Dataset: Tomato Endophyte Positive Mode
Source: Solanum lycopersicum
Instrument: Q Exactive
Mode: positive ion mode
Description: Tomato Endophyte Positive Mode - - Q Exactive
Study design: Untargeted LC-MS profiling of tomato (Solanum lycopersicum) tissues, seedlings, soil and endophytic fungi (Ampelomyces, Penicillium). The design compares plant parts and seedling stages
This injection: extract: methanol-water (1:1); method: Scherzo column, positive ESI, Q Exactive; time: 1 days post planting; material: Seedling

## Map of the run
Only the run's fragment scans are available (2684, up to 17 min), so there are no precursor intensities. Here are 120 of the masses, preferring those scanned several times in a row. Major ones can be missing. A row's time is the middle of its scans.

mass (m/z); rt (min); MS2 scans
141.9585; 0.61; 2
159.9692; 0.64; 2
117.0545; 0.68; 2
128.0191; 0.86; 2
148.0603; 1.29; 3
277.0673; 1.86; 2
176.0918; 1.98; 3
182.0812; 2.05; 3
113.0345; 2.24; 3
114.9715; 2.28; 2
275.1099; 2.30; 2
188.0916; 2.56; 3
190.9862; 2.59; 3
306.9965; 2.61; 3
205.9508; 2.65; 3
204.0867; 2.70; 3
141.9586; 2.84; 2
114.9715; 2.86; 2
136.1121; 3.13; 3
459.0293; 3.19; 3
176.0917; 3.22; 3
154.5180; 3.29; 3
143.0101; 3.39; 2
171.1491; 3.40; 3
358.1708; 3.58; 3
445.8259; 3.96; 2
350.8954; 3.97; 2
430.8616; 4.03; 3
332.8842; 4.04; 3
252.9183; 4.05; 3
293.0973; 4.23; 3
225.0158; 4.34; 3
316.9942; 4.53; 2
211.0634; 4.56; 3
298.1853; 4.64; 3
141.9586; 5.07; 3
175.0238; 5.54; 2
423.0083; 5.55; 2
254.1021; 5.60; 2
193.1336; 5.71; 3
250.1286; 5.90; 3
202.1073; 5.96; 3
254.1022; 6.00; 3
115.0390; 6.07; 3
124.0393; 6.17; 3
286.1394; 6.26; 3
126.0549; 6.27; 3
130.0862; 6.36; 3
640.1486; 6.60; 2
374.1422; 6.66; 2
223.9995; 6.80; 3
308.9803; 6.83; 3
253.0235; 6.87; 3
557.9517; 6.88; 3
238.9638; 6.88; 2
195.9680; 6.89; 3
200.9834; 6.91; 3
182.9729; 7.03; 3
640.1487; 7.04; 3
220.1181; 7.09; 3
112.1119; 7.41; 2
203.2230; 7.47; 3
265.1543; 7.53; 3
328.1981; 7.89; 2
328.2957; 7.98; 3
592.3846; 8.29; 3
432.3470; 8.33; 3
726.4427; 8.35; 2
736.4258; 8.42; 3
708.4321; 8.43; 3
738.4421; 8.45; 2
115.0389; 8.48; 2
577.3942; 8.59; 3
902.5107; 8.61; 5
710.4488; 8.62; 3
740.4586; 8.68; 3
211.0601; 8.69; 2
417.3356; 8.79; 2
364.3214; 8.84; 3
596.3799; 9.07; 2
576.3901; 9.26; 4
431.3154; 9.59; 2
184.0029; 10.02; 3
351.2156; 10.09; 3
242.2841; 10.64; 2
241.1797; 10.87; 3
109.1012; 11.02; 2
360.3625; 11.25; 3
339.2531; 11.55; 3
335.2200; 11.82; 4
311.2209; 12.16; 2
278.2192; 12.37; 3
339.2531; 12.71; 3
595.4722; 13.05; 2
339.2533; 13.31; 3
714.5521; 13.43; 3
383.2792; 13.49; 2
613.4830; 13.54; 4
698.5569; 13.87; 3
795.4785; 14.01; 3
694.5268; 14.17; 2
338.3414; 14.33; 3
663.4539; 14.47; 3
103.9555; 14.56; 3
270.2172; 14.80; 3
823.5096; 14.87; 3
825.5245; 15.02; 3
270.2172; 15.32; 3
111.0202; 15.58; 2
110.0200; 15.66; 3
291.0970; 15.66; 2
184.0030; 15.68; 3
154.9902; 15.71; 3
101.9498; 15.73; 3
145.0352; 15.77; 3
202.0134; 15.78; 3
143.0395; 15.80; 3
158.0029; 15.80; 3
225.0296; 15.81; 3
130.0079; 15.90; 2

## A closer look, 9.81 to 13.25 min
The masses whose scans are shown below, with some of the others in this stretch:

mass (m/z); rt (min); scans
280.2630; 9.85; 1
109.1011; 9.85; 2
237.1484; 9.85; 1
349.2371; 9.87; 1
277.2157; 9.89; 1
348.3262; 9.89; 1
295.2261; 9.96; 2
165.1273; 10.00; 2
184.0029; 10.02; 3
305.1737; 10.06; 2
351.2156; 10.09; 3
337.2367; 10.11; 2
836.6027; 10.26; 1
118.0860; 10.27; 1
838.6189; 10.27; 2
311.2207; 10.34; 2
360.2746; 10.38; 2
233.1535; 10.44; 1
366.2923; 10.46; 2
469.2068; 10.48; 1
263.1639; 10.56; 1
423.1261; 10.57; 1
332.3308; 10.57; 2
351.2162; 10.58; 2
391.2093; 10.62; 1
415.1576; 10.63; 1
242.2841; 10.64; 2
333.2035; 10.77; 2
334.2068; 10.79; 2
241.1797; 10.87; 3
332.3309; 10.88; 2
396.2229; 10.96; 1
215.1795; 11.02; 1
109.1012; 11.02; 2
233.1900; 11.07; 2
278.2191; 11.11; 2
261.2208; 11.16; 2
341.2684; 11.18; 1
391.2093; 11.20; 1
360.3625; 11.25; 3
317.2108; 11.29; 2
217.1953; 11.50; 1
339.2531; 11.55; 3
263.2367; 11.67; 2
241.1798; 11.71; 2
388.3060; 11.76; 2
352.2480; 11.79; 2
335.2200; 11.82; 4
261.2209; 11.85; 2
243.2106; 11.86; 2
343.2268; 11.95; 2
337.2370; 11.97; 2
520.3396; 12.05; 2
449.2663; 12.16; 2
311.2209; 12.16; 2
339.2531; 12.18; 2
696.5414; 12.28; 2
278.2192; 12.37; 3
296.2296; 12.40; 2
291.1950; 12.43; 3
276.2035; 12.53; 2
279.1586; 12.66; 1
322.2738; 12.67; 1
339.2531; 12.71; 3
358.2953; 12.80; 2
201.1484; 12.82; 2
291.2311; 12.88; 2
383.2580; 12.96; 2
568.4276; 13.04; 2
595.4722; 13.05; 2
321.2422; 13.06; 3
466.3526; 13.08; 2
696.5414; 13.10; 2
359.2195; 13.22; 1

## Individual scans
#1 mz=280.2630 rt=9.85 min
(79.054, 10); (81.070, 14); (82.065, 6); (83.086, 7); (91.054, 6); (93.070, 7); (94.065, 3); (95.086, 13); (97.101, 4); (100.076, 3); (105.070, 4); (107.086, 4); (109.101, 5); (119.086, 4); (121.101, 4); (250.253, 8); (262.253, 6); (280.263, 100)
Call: Ion formula C18H34NO+; adduct and structure open.
Peak formulas, by exact mass:
  79.054 C6H7+
  81.070 C6H9+
  82.065 C5H8N+
  83.086 C6H11+
  91.054 C7H7+
  93.070 C7H9+
  94.065 C6H8N+
  95.086 C7H11+
  97.101 C7H13+
  100.076 C5H10NO+
  105.070 C8H9+
  107.086 C8H11+
  109.101 C8H13+
  119.086 C9H11+
  121.101 C9H13+
  250.253 C17H32N+ loss of CH2O
  262.253 C18H32N+ loss of H2O
  280.263 C18H34NO+ precursor

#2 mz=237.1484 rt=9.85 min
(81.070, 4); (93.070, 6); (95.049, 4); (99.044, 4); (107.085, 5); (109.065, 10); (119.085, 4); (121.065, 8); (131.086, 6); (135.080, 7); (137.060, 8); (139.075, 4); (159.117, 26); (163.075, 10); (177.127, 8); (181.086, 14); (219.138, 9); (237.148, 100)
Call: Ion C14H21O3+, likely [M+H]+ of C14H20O3; structure open.
Peak formulas, by exact mass:
  81.070 C6H9+
  93.070 C7H9+
  95.049 C6H7O+
  99.044 C5H7O2+
  107.085 C8H11+
  109.065 C7H9O+
  119.085 C9H11+
  121.065 C8H9O+
  131.086 C10H11+
  135.080 C9H11O+
  137.060 C8H9O2+
  139.075 C8H11O2+ loss of C6H10O
  159.117 C12H15+ loss of C2H6O3
  163.075 C10H11O2+ loss of C4H10O
  177.127 C12H17O+ loss of C2H4O2
  181.086 C10H13O3+ loss of C4H8
  219.138 C14H19O2+ loss of H2O
  237.148 C14H21O3+ precursor

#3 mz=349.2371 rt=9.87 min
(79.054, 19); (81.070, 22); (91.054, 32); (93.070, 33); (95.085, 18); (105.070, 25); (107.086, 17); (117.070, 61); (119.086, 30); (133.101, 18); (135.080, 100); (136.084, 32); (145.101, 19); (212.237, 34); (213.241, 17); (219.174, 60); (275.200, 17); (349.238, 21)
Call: Ion formula C21H33O4+; adduct and structure open.
Peak formulas, by exact mass:
  79.054 C6H7+
  81.070 C6H9+
  91.054 C7H7+
  93.070 C7H9+
  95.085 C7H11+
  105.070 C8H9+
  107.086 C8H11+
  117.070 C9H9+
  119.086 C9H11+
  133.101 C10H13+
  135.080 C9H11O+
  145.101 C11H13+
  219.174 C15H23O+
  275.200 C18H27O2+ loss of C3H6O2
  349.238 C21H33O4+ precursor

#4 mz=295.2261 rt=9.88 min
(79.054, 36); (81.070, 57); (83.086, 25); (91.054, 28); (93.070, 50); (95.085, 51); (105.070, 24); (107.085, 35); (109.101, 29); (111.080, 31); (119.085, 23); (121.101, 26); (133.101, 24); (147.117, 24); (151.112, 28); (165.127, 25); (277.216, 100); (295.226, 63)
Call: Ion formula C18H31O3+; adduct and structure open.
Peak formulas, by exact mass:
  79.054 C6H7+
  81.070 C6H9+
  83.086 C6H11+
  91.054 C7H7+
  93.070 C7H9+
  95.085 C7H11+
  105.070 C8H9+
  107.085 C8H11+
  109.101 C8H13+
  111.080 C7H11O+
  119.085 C9H11+
  121.101 C9H13+
  133.101 C10H13+
  147.117 C11H15+
  151.112 C10H15O+
  165.127 C11H17O+
  277.216 C18H29O2+ loss of H2O
  295.226 C18H31O3+ precursor

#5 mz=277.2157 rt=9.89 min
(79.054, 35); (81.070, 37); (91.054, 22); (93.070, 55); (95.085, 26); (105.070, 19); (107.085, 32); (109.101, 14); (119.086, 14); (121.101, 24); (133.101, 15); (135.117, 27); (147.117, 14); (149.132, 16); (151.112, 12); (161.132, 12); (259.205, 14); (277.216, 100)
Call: Ion formula C18H29O2+; adduct and structure open.
Peak formulas, by exact mass:
  79.054 C6H7+
  81.070 C6H9+
  91.054 C7H7+
  93.070 C7H9+
  95.085 C7H11+
  105.070 C8H9+
  107.085 C8H11+
  109.101 C8H13+
  119.086 C9H11+
  121.101 C9H13+
  133.101 C10H13+
  135.117 C10H15+
  147.117 C11H15+
  149.132 C11H17+
  151.112 C10H15O+
  161.132 C12H17+
  259.205 C18H27O+ loss of H2O
  277.216 C18H29O2+ precursor

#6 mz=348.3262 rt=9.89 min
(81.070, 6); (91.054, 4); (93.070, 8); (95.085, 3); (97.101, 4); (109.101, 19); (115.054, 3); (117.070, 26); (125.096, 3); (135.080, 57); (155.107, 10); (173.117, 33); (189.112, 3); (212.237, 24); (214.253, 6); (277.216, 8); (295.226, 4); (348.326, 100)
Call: Ion formula C23H42NO+; adduct and structure open. Class: Benzene and substituted derivatives.
Structure candidates for C23H42NO [M]+, most likely first:
  dodecyl-[[2-(1-hydroxyethyl)phenyl]methyl]-dimethylazanium, CCCCCCCCCCCC[N+](C)(C)Cc1ccccc1C(C)O, p=0.15
  CCCCCCCCCCCC[N+](C)(C)C(C)C(O)c1ccccc1, p=0.05
  something else, p=0.80
Peak formulas, by exact mass:
  81.070 C6H9+
  91.054 C7H7+
  93.070 C7H9+
  95.085 C7H11+
  97.101 C7H13+
  109.101 C8H13+
  115.054 C9H7+
  117.070 C9H9+
  125.096 C8H13O+
  135.080 C9H11O+
  212.237 C14H30N+
  214.253 C14H32N+
  348.326 C23H42NO+ precursor

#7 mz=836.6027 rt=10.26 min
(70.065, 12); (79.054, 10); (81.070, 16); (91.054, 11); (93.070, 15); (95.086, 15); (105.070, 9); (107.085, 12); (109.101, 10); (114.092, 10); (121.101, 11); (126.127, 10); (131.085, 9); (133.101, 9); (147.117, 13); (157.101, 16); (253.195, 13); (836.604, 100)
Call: Small ions: 157.101 C12H13+, 147.117 C11H15+, 133.101 C10H13+, 131.085 C10H11+, 126.127 C8H16N+, 121.101 C9H13+, 114.092 C6H12NO+, 109.101 C8H13+, 107.085 C8H11+, 105.070 C8H9+, 95.086 C7H11+, 93.070 C7H9+, 91.054 C7H7+, 81.070 C6H9+, 79.054 C6H7+, 70.065 C4H8N+. No formula scored well. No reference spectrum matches.

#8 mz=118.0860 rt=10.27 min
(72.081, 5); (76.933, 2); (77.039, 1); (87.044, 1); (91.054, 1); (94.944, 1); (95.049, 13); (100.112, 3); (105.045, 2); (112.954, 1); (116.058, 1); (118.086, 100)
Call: Tentative composition C5H12NO2+. Possibly formed in the source.

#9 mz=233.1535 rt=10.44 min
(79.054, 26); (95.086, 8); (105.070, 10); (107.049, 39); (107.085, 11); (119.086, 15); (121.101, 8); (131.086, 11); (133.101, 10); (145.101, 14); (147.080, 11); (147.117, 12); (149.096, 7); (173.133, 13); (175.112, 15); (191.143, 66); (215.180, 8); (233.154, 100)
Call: Ion formula C15H21O2+; adduct and structure open.
Peak formulas, by exact mass:
  79.054 C6H7+
  95.086 C7H11+
  105.070 C8H9+
  107.049 C7H7O+
  107.085 C8H11+
  119.086 C9H11+
  121.101 C9H13+
  131.086 C10H11+
  133.101 C10H13+
  145.101 C11H13+ loss of C4H8O2
  147.080 C10H11O+ loss of C5H10O
  147.117 C11H15+ loss of C4H6O2
  149.096 C10H13O+ loss of C5H8O
  173.133 C13H17+ loss of C2H4O2
  175.112 C12H15O+ loss of C3H6O
  191.143 C13H19O+ loss of C2H2O
  233.154 C15H21O2+ precursor

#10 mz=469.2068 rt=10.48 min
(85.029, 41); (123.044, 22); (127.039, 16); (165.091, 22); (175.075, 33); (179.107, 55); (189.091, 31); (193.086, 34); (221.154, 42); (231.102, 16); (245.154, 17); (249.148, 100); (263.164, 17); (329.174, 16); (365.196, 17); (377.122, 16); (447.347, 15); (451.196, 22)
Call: Ion formula C23H33O10+; adduct and structure open.
Peak formulas, by exact mass:
  85.029 C4H5O2+
  123.044 C7H7O2+
  127.039 C6H7O3+
  165.091 C10H13O2+
  175.075 C11H11O2+
  179.107 C11H15O2+
  189.091 C12H13O2+
  193.086 C11H13O3+
  221.154 C14H21O2+
  231.102 C14H15O3+
  245.154 C16H21O2+
  249.148 C15H21O3+
  263.164 C16H23O3+
  329.174 C20H25O4+
  365.196 C20H29O6+
  451.196 C23H31O9+ loss of H2O

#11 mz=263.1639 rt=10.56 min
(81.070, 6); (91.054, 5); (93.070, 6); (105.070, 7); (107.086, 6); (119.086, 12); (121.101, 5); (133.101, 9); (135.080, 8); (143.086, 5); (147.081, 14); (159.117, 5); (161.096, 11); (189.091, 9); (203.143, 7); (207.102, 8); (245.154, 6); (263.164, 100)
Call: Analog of Rupestonic acid (C=C(C(=O)O)C1CCC(C)C2CC(=O)C(C)=C2C1); mass difference +14.0157, +CH2. 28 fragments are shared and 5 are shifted. Likely C16H22O3, observed as [M+H]+. The formula is firmer than the structure.
Peak formulas, by exact mass:
  81.070 C6H9+
  91.054 C7H7+
  93.070 C7H9+
  105.070 C8H9+
  107.086 C8H11+
  119.086 C9H11+
  121.101 C9H13+
  133.101 C10H13+
  135.080 C9H11O+
  143.086 C11H11+
  147.081 C10H11O+
  159.117 C12H15+
  161.096 C11H13O+
  189.091 C12H13O2+ loss of C4H10O
  203.143 C14H19O+ loss of C2H4O2
  245.154 C16H21O2+ loss of H2O
  263.164 C16H23O3+ precursor

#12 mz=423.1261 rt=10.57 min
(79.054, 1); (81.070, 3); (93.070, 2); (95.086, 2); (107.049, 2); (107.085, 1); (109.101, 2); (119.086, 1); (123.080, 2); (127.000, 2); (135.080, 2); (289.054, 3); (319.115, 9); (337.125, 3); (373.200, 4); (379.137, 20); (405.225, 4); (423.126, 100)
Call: Ion C18H24NaO10+, likely [M+Na]+ of C18H24O10; structure open.
Peak formulas, by exact mass:
  79.054 C6H7+
  81.070 C6H9+
  93.070 C7H9+
  95.086 C7H11+
  107.049 C7H7O+
  107.085 C8H11+
  109.101 C8H13+
  119.086 C9H11+
  123.080 C8H11O+
  127.000 C3H4NaO4+
  135.080 C9H11O+
  289.054 C9H14NaO9+
  319.115 C15H20NaO6+
  337.125 C15H22NaO7+ loss of C3H2O3
  379.137 C17H24NaO8+ loss of CO2
  423.126 C18H24NaO10+ precursor

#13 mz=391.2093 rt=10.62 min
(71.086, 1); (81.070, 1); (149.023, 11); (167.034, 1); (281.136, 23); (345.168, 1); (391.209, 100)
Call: Ion C20H32NaO6+, likely [M+Na]+ of C20H32O6; structure open.
Peak formulas, by exact mass:
  71.086 C5H11+
  149.023 C8H5O3+
  167.034 C8H7O4+
  281.136 C13H22NaO5+
  345.168 C18H26NaO5+ loss of C2H6O
  391.209 C20H32NaO6+ precursor

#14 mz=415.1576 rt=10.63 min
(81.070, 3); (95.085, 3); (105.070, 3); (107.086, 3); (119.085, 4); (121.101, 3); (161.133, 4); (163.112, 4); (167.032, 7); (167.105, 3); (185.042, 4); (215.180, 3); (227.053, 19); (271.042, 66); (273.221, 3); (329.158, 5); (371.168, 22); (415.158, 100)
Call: Ion C17H28NaO10+, likely [M+Na]+ of C17H28O10; structure open.
Structure candidates for C17H28O10 [M+Na]+, most likely first:
  CCCCCCCC(=O)OC1OC(COC(=O)CC(=O)O)C(O)C(O)C1O (in silico), p=0.12
  something else, p=0.88
Peak formulas, by exact mass:
  81.070 C6H9+
  95.085 C7H11+
  105.070 C8H9+
  107.086 C8H11+
  119.085 C9H11+
  121.101 C9H13+
  161.133 C12H17+
  163.112 C11H15O+
  167.032 C6H8NaO4+
  167.105 C8H16NaO2+
  185.042 C6H10NaO5+
  227.053 C8H12NaO6+
  271.042 C9H12NaO8+
  329.158 C14H26NaO7+ loss of C3H2O3
  371.168 C16H28NaO8+ loss of CO2
  415.158 C17H28NaO10+ precursor

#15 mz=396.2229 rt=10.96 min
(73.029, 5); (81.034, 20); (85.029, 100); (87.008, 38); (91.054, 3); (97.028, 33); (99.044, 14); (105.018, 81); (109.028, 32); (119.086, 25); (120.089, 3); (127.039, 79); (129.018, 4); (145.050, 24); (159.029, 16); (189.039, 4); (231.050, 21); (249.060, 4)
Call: Ion C17H34NO9+, likely [M+NH4]+ of C17H30O9; structure open. Class: Fatty Acyls.
Structure candidates for C17H30O9 [M+NH4]+, most likely first:
  CCCCCCCCOC1OC(COC(=O)CC(=O)O)C(O)C(O)C1O (in silico), p=0.17
  something else, p=0.83
Peak formulas, by exact mass:
  73.029 C3H5O2+
  81.034 C5H5O+
  85.029 C4H5O2+
  87.008 C3H3O3+
  97.028 C5H5O2+
  99.044 C5H7O2+
  105.018 C3H5O4+
  109.028 C6H5O2+
  119.086 C9H11+
  127.039 C6H7O3+
  129.018 C5H5O4+
  145.050 C6H9O4+
  159.029 C6H7O5+

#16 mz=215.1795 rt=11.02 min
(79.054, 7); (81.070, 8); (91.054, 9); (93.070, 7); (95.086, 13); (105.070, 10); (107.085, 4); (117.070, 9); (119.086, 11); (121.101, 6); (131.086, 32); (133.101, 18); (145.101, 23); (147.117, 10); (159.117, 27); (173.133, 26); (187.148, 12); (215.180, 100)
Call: Ion formula C16H23+; adduct and structure open.
Peak formulas, by exact mass:
  79.054 C6H7+
  81.070 C6H9+
  91.054 C7H7+
  93.070 C7H9+
  95.086 C7H11+
  105.070 C8H9+
  107.085 C8H11+
  117.070 C9H9+ loss of C7H14
  119.086 C9H11+ loss of C7H12
  121.101 C9H13+ loss of C7H10
  131.086 C10H11+ loss of C6H12
  133.101 C10H13+ loss of C6H10
  145.101 C11H13+ loss of C5H10
  147.117 C11H15+ loss of C5H8
  159.117 C12H15+ loss of C4H8
  173.133 C13H17+ loss of C3H6
  187.148 C14H19+ loss of C2H4
  215.180 C16H23+ precursor

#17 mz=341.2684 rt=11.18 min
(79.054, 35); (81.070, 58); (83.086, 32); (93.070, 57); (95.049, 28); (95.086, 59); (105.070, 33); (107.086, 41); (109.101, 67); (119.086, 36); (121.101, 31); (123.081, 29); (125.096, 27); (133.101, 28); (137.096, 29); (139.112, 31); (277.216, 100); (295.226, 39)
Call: Tentatively the lipid FA 18:2;O2 ethyl ester (C20H36O4, [M+H]+).
Peak formulas, by exact mass:
  79.054 C6H7+
  81.070 C6H9+
  83.086 C6H11+
  93.070 C7H9+
  95.049 C6H7O+
  95.086 C7H11+
  105.070 C8H9+
  107.086 C8H11+
  109.101 C8H13+
  119.086 C9H11+
  121.101 C9H13+
  123.081 C8H11O+
  125.096 C8H13O+
  133.101 C10H13+
  137.096 C9H13O+
  139.112 C9H15O+
  277.216 C18H29O2+
  295.226 C18H31O3+ loss of C2H6O

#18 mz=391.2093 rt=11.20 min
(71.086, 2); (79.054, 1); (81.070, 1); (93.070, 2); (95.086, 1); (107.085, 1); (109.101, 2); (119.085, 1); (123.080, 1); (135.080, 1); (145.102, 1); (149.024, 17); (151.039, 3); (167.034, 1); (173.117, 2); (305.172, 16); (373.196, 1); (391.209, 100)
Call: Ion C20H32NaO6+, likely [M+Na]+ of C20H32O6; structure open.
Structure candidates for C20H32O6 [M+Na]+, most likely first:
  C=C(C)C(=O)OCCCCCCCCOC(=O)C1CCC(C(=O)O)CC1, p=0.06
  Rhomotoxin, CC1(O)CC23CC(O)C4(O)C(C5OC5C4(C)C)C(C)(O)C2CCC1C3O, p=0.04
  C=C(C)C(=O)OCCCCCC(C)(CCCCOC(=O)C(=C)C)C(=O)O, p=0.03
  something else, p=0.87
Peak formulas, by exact mass:
  71.086 C5H11+
  81.070 C6H9+
  93.070 C7H9+
  95.086 C7H11+
  107.085 C8H11+
  109.101 C8H13+
  119.085 C9H11+
  123.080 C8H11O+
  145.102 C11H13+
  149.024 C8H5O3+
  151.039 C8H7O3+
  167.034 C8H7O4+
  173.117 C9H17O3+
  305.172 C16H26NaO4+ loss of C4H6O2
  391.209 C20H32NaO6+ precursor

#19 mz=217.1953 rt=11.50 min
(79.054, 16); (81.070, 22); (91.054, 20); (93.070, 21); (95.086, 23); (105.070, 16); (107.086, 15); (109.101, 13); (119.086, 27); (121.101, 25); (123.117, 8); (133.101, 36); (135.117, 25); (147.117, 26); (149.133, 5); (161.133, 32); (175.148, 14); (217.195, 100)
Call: Ion formula C16H25+; adduct and structure open.
Peak formulas, by exact mass:
  79.054 C6H7+
  81.070 C6H9+
  91.054 C7H7+
  93.070 C7H9+
  95.086 C7H11+
  105.070 C8H9+
  107.086 C8H11+
  109.101 C8H13+
  119.086 C9H11+ loss of C7H14
  121.101 C9H13+ loss of C7H12
  123.117 C9H15+ loss of C7H10
  133.101 C10H13+ loss of C6H12
  135.117 C10H15+ loss of C6H10
  147.117 C11H15+ loss of C5H10
  149.133 C11H17+ loss of C5H8
  161.133 C12H17+ loss of C4H8
  175.148 C13H19+ loss of C3H6
  217.195 C16H25+ precursor

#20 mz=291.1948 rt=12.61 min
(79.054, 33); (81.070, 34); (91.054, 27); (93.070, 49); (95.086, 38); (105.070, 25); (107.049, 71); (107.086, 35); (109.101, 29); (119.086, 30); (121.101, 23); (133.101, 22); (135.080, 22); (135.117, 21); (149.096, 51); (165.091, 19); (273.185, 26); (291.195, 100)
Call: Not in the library, but it fragments like FA 18:4;O offset by -2.0157 = -H2. (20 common, 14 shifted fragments) That gives C18H26O3 ([M+H]+). Likely change: two fewer hydrogens (one more ring or double bond). The link is tentative.
Peak formulas, by exact mass:
  79.054 C6H7+
  81.070 C6H9+
  91.054 C7H7+
  93.070 C7H9+
  95.086 C7H11+
  105.070 C8H9+
  107.049 C7H7O+
  107.086 C8H11+
  109.101 C8H13+
  119.086 C9H11+
  121.101 C9H13+
  133.101 C10H13+
  135.080 C9H11O+
  135.117 C10H15+
  149.096 C10H13O+
  273.185 C18H25O2+ loss of H2O
  291.195 C18H27O3+ precursor

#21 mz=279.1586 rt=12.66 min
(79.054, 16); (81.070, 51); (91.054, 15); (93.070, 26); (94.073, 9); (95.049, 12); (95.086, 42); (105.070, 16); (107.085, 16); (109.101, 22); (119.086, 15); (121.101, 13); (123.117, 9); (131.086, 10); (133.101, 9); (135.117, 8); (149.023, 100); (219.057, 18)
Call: Ion formula C16H23O4+; adduct and structure open.
Peak formulas, by exact mass:
  79.054 C6H7+
  81.070 C6H9+
  91.054 C7H7+
  93.070 C7H9+
  95.049 C6H7O+
  95.086 C7H11+
  105.070 C8H9+
  107.085 C8H11+
  109.101 C8H13+
  119.086 C9H11+
  121.101 C9H13+
  123.117 C9H15+
  131.086 C10H11+
  133.101 C10H13+
  135.117 C10H15+
  149.023 C8H5O3+

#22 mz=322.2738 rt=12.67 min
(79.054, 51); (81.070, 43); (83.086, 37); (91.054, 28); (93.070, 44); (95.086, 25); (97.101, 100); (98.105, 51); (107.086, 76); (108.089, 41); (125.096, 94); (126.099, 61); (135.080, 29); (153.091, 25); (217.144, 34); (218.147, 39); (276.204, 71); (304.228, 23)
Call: Ion formula C20H36NO2+; adduct and structure open.
Peak formulas, by exact mass:
  79.054 C6H7+
  81.070 C6H9+
  83.086 C6H11+
  91.054 C7H7+
  93.070 C7H9+
  95.086 C7H11+
  97.101 C7H13+
  107.086 C8H11+
  125.096 C8H13O+
  135.080 C9H11O+
  153.091 C9H13O2+

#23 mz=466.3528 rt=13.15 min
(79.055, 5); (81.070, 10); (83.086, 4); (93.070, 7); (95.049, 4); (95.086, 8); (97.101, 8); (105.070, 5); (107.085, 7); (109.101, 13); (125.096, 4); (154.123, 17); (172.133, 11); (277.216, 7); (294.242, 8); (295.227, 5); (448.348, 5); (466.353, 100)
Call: Tentative composition C27H48NO5+.
Peak formulas, by exact mass:
  79.055 C6H7+
  81.070 C6H9+
  83.086 C6H11+
  93.070 C7H9+
  95.049 C6H7O+
  95.086 C7H11+
  97.101 C7H13+
  105.070 C8H9+
  107.085 C8H11+
  109.101 C8H13+
  125.096 C8H13O+
  154.123 C9H16NO+
  172.133 C9H18NO2+
  277.216 C18H29O2+
  294.242 C18H32NO2+
  295.227 C18H31O3+
  466.353 C27H48NO5+ precursor

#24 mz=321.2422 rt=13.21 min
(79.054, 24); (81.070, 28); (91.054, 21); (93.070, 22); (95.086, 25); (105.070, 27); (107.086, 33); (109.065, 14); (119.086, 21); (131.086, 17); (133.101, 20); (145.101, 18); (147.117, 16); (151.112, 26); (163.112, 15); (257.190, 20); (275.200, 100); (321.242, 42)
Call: Tentatively the lipid FA 18:4;O ethyl ester (C20H32O3, [M+H]+).
Peak formulas, by exact mass:
  79.054 C6H7+
  81.070 C6H9+
  91.054 C7H7+
  93.070 C7H9+
  95.086 C7H11+
  105.070 C8H9+
  107.086 C8H11+
  109.065 C7H9O+
  119.086 C9H11+
  131.086 C10H11+
  133.101 C10H13+
  145.101 C11H13+
  147.117 C11H15+
  151.112 C10H15O+
  163.112 C11H15O+
  257.190 C18H25O+
  275.200 C18H27O2+ loss of C2H6O
  321.242 C20H33O3+ precursor

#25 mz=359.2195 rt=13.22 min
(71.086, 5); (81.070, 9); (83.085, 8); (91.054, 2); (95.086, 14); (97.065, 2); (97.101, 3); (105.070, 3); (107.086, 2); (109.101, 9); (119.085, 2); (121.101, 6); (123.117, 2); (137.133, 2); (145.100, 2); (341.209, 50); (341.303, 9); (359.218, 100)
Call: Ion C20H32NaO4+, likely [M+Na]+ of C20H32O4; structure open.
Structure candidates for C20H32O4 [M+Na]+, most likely first:
  PGB1, CCCCCC(O)C=CC1=C(CCCCCCC(=O)O)C(=O)CC1, p=0.24
  CC1CCC2(C)C(CO)=CCCC2C1(C)CCC(=CC(=O)O)CO, p=0.04
  something else, p=0.72
Peak formulas, by exact mass:
  71.086 C5H11+
  81.070 C6H9+
  83.085 C6H11+
  91.054 C7H7+
  95.086 C7H11+
  97.101 C7H13+
  105.070 C8H9+
  109.101 C8H13+
  121.101 C9H13+
  341.209 C20H30NaO3+ loss of H2O
  359.218 C20H32NaO4+ precursor

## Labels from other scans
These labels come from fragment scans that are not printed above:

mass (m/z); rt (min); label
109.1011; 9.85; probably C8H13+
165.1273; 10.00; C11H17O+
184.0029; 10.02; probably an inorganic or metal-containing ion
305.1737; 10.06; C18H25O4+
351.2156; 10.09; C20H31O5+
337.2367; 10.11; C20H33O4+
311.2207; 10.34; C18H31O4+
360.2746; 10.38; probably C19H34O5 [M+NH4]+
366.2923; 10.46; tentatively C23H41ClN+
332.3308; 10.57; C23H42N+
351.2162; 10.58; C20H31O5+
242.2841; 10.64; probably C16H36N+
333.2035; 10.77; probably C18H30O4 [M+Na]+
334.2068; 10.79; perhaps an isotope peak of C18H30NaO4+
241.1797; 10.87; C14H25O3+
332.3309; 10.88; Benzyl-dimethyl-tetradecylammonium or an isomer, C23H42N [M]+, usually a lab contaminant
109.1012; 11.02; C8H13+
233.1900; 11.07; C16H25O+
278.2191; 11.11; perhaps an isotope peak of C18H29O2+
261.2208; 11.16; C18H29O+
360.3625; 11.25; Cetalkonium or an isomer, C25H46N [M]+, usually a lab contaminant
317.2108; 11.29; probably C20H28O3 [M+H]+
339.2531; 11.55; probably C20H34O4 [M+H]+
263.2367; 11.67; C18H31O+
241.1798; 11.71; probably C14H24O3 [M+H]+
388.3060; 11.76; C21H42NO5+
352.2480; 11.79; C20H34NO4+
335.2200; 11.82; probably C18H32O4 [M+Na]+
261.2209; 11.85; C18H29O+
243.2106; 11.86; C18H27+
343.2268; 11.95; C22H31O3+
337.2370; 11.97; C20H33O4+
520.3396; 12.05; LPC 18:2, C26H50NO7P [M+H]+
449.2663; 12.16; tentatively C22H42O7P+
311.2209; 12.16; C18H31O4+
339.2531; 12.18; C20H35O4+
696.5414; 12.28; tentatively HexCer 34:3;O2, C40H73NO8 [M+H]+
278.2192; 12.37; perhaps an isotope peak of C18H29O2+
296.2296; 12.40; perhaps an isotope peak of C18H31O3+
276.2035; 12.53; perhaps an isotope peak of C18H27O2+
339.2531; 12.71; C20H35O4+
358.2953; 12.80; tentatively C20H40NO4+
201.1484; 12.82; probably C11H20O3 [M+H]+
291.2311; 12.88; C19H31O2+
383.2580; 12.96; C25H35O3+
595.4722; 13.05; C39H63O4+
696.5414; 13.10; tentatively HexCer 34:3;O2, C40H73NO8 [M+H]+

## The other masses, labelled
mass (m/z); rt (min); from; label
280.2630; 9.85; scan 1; C18H34NO+
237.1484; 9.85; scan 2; probably C14H20O3 [M+H]+
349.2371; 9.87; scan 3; C21H33O4+
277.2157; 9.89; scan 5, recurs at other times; C18H29O2+ (perhaps background, or a peak's tail)
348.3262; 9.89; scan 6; C23H42NO+
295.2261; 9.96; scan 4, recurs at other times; C18H31O3+ (perhaps background, or a peak's tail)
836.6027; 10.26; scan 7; unknown
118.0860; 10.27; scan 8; tentatively C5H12NO2+
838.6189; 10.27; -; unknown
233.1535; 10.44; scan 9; C15H21O2+
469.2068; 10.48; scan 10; C23H33O10+
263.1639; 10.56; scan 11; probably C16H22O3 [M+H]+
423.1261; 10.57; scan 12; probably C18H24O10 [M+Na]+
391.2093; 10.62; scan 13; probably C20H32O6 [M+Na]+
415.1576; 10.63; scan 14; probably C17H28O10 [M+Na]+
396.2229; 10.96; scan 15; probably C17H30O9 [M+NH4]+
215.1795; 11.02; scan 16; C16H23+
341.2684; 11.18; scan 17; tentatively FA 18:2;O2 ethyl ester, C20H36O4 [M+H]+
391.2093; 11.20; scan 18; probably C20H32O6 [M+Na]+
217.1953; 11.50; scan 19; C16H25+
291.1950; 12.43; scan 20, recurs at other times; probably C18H26O3 [M+H]+ (perhaps background, or a peak's tail)
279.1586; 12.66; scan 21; C16H23O4+
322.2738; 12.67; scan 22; C20H36NO2+
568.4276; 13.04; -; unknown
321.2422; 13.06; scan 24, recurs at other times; tentatively FA 18:4;O ethyl ester, C20H32O3 [M+H]+ (perhaps background, or a peak's tail)
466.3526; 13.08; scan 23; tentatively C27H48NO5+
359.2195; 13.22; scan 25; probably C20H32O4 [M+Na]+